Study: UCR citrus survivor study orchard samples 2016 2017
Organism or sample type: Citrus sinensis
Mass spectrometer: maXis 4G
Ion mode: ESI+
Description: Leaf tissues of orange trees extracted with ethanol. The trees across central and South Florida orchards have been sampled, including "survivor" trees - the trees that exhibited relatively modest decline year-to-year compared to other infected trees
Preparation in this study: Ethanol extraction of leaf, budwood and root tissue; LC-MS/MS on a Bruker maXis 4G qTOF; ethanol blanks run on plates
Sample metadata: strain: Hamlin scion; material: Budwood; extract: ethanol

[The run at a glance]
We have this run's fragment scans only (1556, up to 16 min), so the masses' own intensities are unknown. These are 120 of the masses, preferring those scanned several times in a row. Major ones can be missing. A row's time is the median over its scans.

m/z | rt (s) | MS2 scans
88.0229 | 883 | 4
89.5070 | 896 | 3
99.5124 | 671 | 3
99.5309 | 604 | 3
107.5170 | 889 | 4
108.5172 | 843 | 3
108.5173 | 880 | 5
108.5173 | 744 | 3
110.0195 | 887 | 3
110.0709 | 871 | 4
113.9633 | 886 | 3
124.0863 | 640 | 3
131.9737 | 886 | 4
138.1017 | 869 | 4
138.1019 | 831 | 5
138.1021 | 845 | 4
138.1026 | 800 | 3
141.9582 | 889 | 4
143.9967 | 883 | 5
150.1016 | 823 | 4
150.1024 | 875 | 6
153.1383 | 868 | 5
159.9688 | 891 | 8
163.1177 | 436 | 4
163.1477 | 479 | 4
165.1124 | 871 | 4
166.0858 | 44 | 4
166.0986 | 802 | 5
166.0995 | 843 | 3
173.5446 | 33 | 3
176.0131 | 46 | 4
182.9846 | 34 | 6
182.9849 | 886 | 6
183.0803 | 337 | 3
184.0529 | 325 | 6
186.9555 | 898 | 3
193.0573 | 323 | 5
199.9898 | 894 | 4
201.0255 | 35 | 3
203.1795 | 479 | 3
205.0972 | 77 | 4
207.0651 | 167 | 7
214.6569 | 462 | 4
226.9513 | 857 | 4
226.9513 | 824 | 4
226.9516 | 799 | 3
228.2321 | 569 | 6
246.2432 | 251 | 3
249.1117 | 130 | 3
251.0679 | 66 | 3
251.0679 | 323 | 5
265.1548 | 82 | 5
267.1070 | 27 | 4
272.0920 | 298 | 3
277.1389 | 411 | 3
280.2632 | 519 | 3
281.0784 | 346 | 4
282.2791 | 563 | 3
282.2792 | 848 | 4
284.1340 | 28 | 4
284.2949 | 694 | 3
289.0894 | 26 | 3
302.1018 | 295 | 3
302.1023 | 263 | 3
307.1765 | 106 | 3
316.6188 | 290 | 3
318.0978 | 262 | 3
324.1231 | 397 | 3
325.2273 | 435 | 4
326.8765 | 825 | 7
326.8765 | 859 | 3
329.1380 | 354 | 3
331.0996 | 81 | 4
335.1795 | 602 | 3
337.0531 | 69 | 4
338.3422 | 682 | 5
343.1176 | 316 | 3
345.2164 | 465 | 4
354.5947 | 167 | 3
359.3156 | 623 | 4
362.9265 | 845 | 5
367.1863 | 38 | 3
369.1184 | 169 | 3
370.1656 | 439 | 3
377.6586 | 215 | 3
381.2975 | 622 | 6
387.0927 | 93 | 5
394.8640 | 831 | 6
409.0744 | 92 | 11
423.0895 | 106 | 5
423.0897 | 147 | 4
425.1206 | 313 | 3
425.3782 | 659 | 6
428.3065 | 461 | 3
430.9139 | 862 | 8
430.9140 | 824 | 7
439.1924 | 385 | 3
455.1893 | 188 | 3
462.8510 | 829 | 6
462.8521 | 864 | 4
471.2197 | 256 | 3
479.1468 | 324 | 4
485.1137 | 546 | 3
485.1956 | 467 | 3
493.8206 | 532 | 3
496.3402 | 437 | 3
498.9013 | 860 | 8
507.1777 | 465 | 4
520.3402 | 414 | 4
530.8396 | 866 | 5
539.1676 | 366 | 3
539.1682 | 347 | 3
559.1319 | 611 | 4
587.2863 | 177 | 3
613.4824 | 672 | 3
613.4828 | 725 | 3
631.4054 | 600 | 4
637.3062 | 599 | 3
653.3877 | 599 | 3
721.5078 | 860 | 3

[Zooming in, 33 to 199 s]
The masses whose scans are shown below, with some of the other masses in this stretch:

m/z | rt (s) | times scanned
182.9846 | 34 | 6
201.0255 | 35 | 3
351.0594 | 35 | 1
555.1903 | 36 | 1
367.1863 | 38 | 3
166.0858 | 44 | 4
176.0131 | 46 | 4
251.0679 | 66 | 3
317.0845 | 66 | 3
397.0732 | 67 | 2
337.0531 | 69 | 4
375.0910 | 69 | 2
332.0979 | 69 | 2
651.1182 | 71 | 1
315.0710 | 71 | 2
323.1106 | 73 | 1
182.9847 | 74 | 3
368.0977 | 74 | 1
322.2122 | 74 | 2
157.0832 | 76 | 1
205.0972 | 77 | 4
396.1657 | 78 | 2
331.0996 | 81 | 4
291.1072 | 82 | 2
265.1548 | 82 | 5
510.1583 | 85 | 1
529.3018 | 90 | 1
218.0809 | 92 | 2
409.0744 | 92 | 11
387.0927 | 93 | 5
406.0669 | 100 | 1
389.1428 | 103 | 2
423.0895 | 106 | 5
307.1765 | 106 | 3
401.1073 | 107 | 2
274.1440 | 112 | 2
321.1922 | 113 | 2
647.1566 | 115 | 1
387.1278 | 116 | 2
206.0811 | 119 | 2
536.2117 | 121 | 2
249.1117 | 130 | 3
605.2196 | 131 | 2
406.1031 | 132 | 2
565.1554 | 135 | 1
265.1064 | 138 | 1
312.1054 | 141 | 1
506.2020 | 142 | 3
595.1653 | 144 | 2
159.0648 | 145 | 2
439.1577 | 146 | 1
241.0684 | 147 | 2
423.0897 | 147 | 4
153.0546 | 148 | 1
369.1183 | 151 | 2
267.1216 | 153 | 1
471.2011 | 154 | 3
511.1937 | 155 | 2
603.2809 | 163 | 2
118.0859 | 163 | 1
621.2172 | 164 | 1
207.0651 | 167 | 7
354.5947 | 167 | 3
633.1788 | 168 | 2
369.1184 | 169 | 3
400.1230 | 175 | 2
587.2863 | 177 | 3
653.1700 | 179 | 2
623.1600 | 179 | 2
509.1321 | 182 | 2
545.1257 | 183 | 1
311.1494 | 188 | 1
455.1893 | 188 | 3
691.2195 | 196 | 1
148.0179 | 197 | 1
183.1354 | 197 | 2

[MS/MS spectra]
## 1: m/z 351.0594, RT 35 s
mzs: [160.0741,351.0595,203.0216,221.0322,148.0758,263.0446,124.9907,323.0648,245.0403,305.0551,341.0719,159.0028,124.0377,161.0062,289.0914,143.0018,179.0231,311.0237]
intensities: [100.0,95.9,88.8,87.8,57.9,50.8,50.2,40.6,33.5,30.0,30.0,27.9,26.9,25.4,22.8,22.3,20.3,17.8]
Mass differences fit CO to 323.0648.

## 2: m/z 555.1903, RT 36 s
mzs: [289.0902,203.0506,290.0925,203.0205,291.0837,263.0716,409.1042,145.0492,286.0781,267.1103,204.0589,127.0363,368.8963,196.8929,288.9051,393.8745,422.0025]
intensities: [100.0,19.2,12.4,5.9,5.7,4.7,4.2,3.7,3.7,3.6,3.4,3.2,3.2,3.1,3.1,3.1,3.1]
Best ion formula, uncertain: C20H36NaO16+. This ion alone may not settle the call.

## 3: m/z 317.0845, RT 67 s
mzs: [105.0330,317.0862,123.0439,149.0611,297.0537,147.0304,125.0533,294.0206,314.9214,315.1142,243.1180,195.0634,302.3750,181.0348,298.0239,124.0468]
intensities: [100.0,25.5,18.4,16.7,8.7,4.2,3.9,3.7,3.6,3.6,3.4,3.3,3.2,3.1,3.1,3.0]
Best ion formula, uncertain: C11H18NaO9+. This ion alone may not settle the call. Confidence 0.82.
Peaks:
317.0862 C11H18NaO9+ precursor
123.0439 C7H7O2+
105.0330 C7H5O+

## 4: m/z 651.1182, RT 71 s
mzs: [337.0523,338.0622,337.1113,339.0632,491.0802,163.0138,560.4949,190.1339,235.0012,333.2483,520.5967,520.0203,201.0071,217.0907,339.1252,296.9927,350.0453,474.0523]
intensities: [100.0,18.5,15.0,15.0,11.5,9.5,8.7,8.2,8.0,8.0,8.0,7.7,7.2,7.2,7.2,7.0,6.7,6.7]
Best ion formula, uncertain: C26H28NaO18+. A better scan would help confirm this. Confidence 0.79.
Peaks:
338.0622 C15H14O9+•
337.1113 C13H21O10+
337.0523 C13H14NaO9+

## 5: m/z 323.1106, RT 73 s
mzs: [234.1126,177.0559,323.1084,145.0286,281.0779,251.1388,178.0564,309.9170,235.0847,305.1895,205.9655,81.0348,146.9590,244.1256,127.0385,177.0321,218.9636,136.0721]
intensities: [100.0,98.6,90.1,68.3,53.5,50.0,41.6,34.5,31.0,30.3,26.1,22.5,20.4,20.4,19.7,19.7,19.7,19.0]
Best ion formula, uncertain: C14H20NaO7+. This ion alone may not settle the call.

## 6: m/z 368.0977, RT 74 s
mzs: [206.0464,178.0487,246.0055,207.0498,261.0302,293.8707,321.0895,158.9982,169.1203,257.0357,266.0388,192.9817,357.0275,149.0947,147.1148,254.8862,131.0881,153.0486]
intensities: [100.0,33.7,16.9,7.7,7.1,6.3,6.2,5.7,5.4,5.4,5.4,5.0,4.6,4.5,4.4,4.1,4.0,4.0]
Best ion formula, uncertain: C18H15FN5OS+. Confidence 0.59.
Peaks:
266.0388 C14H8N3OS+

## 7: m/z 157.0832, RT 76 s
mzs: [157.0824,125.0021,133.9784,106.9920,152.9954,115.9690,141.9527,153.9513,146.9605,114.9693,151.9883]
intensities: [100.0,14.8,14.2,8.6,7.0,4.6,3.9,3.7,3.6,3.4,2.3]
Best ion formula, uncertain: C6H14NaO3+. This ion alone may not settle the call.

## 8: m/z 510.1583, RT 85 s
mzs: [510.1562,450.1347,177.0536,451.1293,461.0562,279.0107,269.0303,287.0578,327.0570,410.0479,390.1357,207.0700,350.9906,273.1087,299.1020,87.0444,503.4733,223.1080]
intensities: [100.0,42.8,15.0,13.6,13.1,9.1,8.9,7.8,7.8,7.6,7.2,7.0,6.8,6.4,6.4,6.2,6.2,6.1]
Composition C21H29NNaO12+; not identified further. This ion alone may not settle the call.

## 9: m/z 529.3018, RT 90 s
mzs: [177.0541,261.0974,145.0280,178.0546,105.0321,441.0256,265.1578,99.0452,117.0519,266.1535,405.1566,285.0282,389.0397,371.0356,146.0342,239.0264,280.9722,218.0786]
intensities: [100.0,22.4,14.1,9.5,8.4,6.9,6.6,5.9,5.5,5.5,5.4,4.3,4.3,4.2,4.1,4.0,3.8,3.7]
[2M+H]+ of C14H20N2O3; best candidate, uncertain: Feruloylputrescine, COc1cc(C=CC(=O)NCCCCN)ccc1O. This ion alone may not settle the call. Confidence 0.69.
Peaks:
266.1535 C18H20NO+
265.1578 C19H21O+
261.0974 C12H13N4O3+
177.0541 C10H9O3+
145.0280 C9H5O2+

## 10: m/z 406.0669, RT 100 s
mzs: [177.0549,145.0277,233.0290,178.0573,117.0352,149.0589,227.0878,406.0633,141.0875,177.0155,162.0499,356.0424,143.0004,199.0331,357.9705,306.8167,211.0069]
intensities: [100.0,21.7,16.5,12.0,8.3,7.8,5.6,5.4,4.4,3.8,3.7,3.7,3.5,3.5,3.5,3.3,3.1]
No confident match or formula.

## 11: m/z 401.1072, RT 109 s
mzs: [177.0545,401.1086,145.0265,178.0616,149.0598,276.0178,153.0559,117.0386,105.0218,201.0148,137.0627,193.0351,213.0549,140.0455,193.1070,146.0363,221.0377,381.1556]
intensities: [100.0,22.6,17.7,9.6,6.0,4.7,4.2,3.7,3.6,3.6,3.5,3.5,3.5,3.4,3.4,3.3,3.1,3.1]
Best ion formula, uncertain: C17H21O11+. A better scan would help confirm this. Confidence 0.73.
Peaks:
401.1086 C17H21O11+ precursor
177.0545 C10H9O3+
149.0598 C9H9O2+

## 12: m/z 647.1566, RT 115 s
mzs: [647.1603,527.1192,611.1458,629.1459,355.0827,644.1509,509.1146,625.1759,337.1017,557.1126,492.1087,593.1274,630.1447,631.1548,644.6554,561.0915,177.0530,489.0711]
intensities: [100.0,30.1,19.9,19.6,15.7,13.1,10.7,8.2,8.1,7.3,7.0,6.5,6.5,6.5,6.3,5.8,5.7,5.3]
Best ion formula, uncertain: C28H32NaO16+. A better scan would help confirm this.

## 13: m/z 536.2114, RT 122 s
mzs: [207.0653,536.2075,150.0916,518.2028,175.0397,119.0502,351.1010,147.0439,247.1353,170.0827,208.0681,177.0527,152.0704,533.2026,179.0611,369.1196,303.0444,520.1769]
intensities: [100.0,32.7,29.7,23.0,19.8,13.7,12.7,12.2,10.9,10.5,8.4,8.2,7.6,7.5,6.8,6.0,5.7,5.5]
Ion C26H34NO11+, likely [M+H]+ of C26H33NO11; structure open. Confidence 0.89. Class: Cinnamic acids and derivatives.
Peaks:
536.2075 C26H34NO11+ precursor
518.2028 C26H32NO10+
247.1353 C18H17N+•
207.0653 C11H11O4+
175.0397 C10H7O3+
152.0704 C8H10NO2+
150.0916 C9H12NO+
147.0439 C9H7O2+
Possible structures for C26H33NO11 [M+H]+ (probability):
CNCC(O)c1ccc(OC2OC(COC(=O)C=Cc3cc(OC)c(O)c(OC)c3)C(O)C(O)C2O)cc1 (in silico): 14%
none of these: 86%

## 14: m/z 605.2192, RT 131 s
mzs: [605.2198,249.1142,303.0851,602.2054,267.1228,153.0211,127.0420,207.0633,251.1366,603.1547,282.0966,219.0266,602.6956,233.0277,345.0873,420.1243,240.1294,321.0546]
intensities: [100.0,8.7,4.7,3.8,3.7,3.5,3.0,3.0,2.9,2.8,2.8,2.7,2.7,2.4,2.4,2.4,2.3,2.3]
Best ion formula, uncertain: C28H38NaO13+. A better scan would help confirm this.

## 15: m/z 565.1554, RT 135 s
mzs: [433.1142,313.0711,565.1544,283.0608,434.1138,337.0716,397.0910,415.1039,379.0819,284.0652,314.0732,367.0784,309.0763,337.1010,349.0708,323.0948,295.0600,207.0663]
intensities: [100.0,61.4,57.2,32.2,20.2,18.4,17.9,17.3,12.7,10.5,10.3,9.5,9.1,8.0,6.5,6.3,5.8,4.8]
Composition C26H29O14+; not identified further.

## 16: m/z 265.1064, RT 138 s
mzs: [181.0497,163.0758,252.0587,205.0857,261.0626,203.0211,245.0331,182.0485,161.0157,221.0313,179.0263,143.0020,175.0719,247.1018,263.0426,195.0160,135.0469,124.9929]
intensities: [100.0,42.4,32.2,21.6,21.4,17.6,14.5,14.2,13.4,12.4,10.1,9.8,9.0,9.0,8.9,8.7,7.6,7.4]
Reads as metal adduct ion. Confidence 0.57.

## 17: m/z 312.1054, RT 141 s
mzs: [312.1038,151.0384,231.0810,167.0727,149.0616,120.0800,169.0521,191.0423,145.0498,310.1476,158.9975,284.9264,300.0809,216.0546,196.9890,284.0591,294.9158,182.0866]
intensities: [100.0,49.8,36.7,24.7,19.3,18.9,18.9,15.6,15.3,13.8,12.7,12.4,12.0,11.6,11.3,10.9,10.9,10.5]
By mass alone: 120.0800 C8H10N+. Commonly read as 120.0800 (phenylalanine immonium), though other structures fit.

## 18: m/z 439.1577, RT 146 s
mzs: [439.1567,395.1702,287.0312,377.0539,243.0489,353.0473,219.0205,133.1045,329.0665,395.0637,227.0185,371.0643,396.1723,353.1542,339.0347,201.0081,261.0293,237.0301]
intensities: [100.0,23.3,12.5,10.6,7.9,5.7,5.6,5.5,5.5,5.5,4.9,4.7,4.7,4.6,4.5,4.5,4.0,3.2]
Best ion formula, uncertain: C19H28NaO10+. This ion alone may not settle the call.

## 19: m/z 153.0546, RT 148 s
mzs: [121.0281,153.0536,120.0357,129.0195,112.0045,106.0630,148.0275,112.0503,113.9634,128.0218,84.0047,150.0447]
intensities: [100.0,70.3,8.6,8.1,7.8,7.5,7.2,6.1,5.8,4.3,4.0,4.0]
[M+H]+ of C8H8O3; best candidate, uncertain: Methyl salicylate, COC(=O)c1ccccc1O. Confidence 0.52.
Peaks:
153.0536 C8H9O3+ precursor
121.0281 C7H5O2+
Possible structures for C8H8O3 [M+H]+ (probability):
Methyl salicylate, COC(=O)c1ccccc1O: 52%
none of these: 48%

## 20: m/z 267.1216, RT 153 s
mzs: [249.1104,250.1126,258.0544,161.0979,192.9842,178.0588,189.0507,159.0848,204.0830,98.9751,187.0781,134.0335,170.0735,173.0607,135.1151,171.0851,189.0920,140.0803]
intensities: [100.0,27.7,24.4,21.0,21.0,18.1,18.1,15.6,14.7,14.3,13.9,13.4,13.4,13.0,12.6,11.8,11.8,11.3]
Composition C14H19O5+; not identified further. A better scan would help confirm this. Much of the strong signal is not assigned to this ion.

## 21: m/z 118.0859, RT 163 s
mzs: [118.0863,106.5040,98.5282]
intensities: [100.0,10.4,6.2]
Best ion formula, uncertain: C5H12NO2+. A better scan would help confirm this.

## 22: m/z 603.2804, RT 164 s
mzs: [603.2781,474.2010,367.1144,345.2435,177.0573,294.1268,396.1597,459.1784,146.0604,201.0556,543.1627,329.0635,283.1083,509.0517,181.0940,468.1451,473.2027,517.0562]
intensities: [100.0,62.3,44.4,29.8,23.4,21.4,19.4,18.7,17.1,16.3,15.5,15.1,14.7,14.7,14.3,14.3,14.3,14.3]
Ion C33H39N4O7+, likely [M+H]+ of C33H38N4O7; structure open. A better scan would help confirm this. Confidence 0.77.
Peaks:
603.2781 C33H39N4O7+ precursor
474.2010 C27H28N3O5+
473.2027 C23H29N4O7+
396.1597 C26H22NO3+
367.1144 C19H17N3O5+•
345.2435 C25H31N+•
329.0635 C15H11N3O6+•
294.1268 C22H16N+
177.0573 C13H7N+•
146.0604 C9H8NO+

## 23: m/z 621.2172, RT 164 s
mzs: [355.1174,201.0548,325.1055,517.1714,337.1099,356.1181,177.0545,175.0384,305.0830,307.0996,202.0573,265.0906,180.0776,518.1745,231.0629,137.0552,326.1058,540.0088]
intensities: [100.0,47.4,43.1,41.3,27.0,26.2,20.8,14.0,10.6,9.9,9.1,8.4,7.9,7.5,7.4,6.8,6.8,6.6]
[M+H]+ of C30H36O14; a weak lead is COc1cc(C2Oc3c(OC)cc(C=CC(=O)OCC4OC(OC(C)(C)C(=O)O)C(O)C(O)C4O)cc3C2CO)ccc1O or something close to it. Confidence 0.56. Class: 2-arylbenzofuran flavonoids.
Peaks:
517.1714 C26H29O11+
355.1174 C20H19O6+
325.1055 C19H17O5+
265.0906 C10H17O8+
201.0548 C12H9O3+
177.0545 C10H9O3+
175.0384 C10H7O3+

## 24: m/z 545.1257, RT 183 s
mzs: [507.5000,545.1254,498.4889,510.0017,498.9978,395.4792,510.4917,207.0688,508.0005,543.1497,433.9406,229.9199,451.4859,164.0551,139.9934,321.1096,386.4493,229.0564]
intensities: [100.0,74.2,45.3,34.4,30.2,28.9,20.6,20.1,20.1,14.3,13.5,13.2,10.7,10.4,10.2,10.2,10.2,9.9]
Best ion formula, uncertain: C24H26NaO13+. This ion alone may not settle the call. Much of the strong signal is not assigned to this ion.

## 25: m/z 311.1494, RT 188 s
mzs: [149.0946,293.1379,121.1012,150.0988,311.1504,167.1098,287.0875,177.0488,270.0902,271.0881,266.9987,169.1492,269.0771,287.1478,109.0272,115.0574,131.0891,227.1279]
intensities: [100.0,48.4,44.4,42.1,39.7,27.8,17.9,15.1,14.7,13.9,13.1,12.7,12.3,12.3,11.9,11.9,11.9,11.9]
Best ion formula, uncertain: C16H23O6+. Much of the strong signal is not assigned to this ion.

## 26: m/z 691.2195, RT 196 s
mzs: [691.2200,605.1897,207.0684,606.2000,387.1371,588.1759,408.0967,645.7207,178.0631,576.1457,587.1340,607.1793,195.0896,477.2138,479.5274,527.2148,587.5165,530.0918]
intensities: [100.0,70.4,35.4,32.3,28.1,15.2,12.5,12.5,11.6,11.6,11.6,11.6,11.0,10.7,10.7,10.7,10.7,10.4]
Best ion formula, uncertain: C31H40NaO16+. A better scan would help confirm this.

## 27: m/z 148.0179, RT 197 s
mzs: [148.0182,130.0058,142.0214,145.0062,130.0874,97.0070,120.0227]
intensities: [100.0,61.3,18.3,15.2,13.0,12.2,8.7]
Best ion formula, uncertain: C11H2N+. May be an in-source fragment.

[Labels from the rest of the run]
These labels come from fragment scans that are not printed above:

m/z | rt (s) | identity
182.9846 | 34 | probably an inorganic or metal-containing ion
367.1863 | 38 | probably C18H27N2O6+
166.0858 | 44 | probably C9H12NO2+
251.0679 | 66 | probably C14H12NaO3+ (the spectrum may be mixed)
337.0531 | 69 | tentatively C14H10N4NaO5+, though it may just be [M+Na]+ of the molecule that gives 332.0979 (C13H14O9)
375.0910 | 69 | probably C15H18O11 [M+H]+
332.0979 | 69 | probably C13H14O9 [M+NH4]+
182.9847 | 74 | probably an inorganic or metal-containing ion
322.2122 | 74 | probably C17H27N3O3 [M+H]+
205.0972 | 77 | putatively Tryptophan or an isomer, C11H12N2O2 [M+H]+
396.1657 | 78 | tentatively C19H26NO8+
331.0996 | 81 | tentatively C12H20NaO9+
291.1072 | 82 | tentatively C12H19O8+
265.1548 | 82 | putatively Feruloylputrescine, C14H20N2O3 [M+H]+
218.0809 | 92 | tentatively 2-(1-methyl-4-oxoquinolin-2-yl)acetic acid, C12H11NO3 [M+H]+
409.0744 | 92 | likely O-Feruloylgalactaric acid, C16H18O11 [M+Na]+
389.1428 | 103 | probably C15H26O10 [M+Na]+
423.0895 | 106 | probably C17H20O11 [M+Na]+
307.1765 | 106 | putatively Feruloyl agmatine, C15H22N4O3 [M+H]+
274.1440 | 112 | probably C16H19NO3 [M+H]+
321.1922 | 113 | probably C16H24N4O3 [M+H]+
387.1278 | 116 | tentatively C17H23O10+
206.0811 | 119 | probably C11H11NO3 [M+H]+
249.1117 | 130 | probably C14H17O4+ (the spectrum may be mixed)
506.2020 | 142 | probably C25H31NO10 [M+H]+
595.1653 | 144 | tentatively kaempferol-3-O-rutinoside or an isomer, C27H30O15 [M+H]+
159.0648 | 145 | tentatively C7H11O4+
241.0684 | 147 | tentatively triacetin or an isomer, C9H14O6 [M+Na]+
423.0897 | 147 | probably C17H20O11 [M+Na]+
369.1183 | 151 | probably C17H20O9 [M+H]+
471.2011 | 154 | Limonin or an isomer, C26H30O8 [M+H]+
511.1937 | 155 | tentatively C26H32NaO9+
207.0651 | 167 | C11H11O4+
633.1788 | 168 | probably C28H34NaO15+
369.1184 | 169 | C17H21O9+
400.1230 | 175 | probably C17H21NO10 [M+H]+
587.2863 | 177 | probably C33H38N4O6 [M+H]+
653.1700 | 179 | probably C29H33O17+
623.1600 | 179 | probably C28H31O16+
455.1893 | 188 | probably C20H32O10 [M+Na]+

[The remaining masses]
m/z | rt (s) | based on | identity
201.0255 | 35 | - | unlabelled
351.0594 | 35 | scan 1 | unlabelled
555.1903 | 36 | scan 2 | tentatively C20H36NaO16+
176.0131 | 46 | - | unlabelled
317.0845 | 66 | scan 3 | tentatively C11H18NaO9+
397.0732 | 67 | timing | probably [M+Na]+ of the molecule that gives 375.0910 (C15H18O11)
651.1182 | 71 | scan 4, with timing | probably [2M+Na]+ of the molecule that gives 332.0979 (C13H14O9)
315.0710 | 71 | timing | probably [M+H]+ of the molecule that gives 332.0979 (C13H14O9)
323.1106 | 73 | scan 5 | tentatively C14H20NaO7+
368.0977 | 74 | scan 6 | tentatively C18H15FN5OS+
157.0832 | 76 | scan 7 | tentatively C6H14NaO3+
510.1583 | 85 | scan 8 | probably C21H29NNaO12+
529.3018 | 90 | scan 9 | tentatively Feruloylputrescine, C14H20N2O3 [2M+H]+
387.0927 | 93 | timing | probably [M+H]+ of the molecule that gives 409.0744 (likely O-Feruloylgalactaric acid)
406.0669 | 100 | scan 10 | unlabelled
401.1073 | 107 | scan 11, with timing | probably [M+H]+ of the molecule that gives 423.0895 (C17H20O11)
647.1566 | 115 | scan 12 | tentatively C28H32NaO16+
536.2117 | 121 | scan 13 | probably C26H33NO11 [M+H]+
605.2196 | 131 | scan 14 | tentatively C28H38NaO13+
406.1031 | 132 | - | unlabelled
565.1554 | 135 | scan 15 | probably C26H29O14+
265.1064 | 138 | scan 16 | probably a metal adduct ion
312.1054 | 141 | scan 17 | unlabelled
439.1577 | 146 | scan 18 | tentatively C19H28NaO10+
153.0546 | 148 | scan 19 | tentatively Methyl salicylate, C8H8O3 [M+H]+
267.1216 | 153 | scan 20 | probably C14H19O5+ (the spectrum may be mixed)
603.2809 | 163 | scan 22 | probably C33H38N4O7 [M+H]+
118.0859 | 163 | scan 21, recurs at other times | tentatively C5H12NO2+ (perhaps background, or a peak's tail)
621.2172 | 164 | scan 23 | tentatively COc1cc(C2Oc3c(OC)cc(C=CC(=O)OCC4OC(OC(C)(C)C(=O)O)C(O)C(O)C4O)cc3C2CO)ccc1O or an isomer, C30H36O14 [M+H]+
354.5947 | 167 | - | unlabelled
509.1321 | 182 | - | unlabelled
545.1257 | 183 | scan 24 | tentatively C24H26NaO13+ (the spectrum may be mixed)
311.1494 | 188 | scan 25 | tentatively C16H23O6+ (the spectrum may be mixed)
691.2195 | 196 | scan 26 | tentatively C31H40NaO16+
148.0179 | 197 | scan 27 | tentatively C11H2N+
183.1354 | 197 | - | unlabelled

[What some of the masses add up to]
- At 69 s, 2 masses probably come from one molecule, C15H18O11: 375.0910 [M+H]+ and 397.0732 [M+Na]+.
- At 69 s, 3 masses probably come from one molecule, C13H14O9: 332.0979 [M+NH4]+, 315.0710 [M+H]+ and 651.1182 [2M+Na]+.
- At 92 s, 2 masses probably come from one molecule, likely O-Feruloylgalactaric acid (C16H18O11): 409.0744 [M+Na]+ and 387.0927 [M+H]+.
- At 106 s, 2 masses probably come from one molecule, C17H20O11: 423.0895 [M+Na]+ and 401.1073 [M+H]+.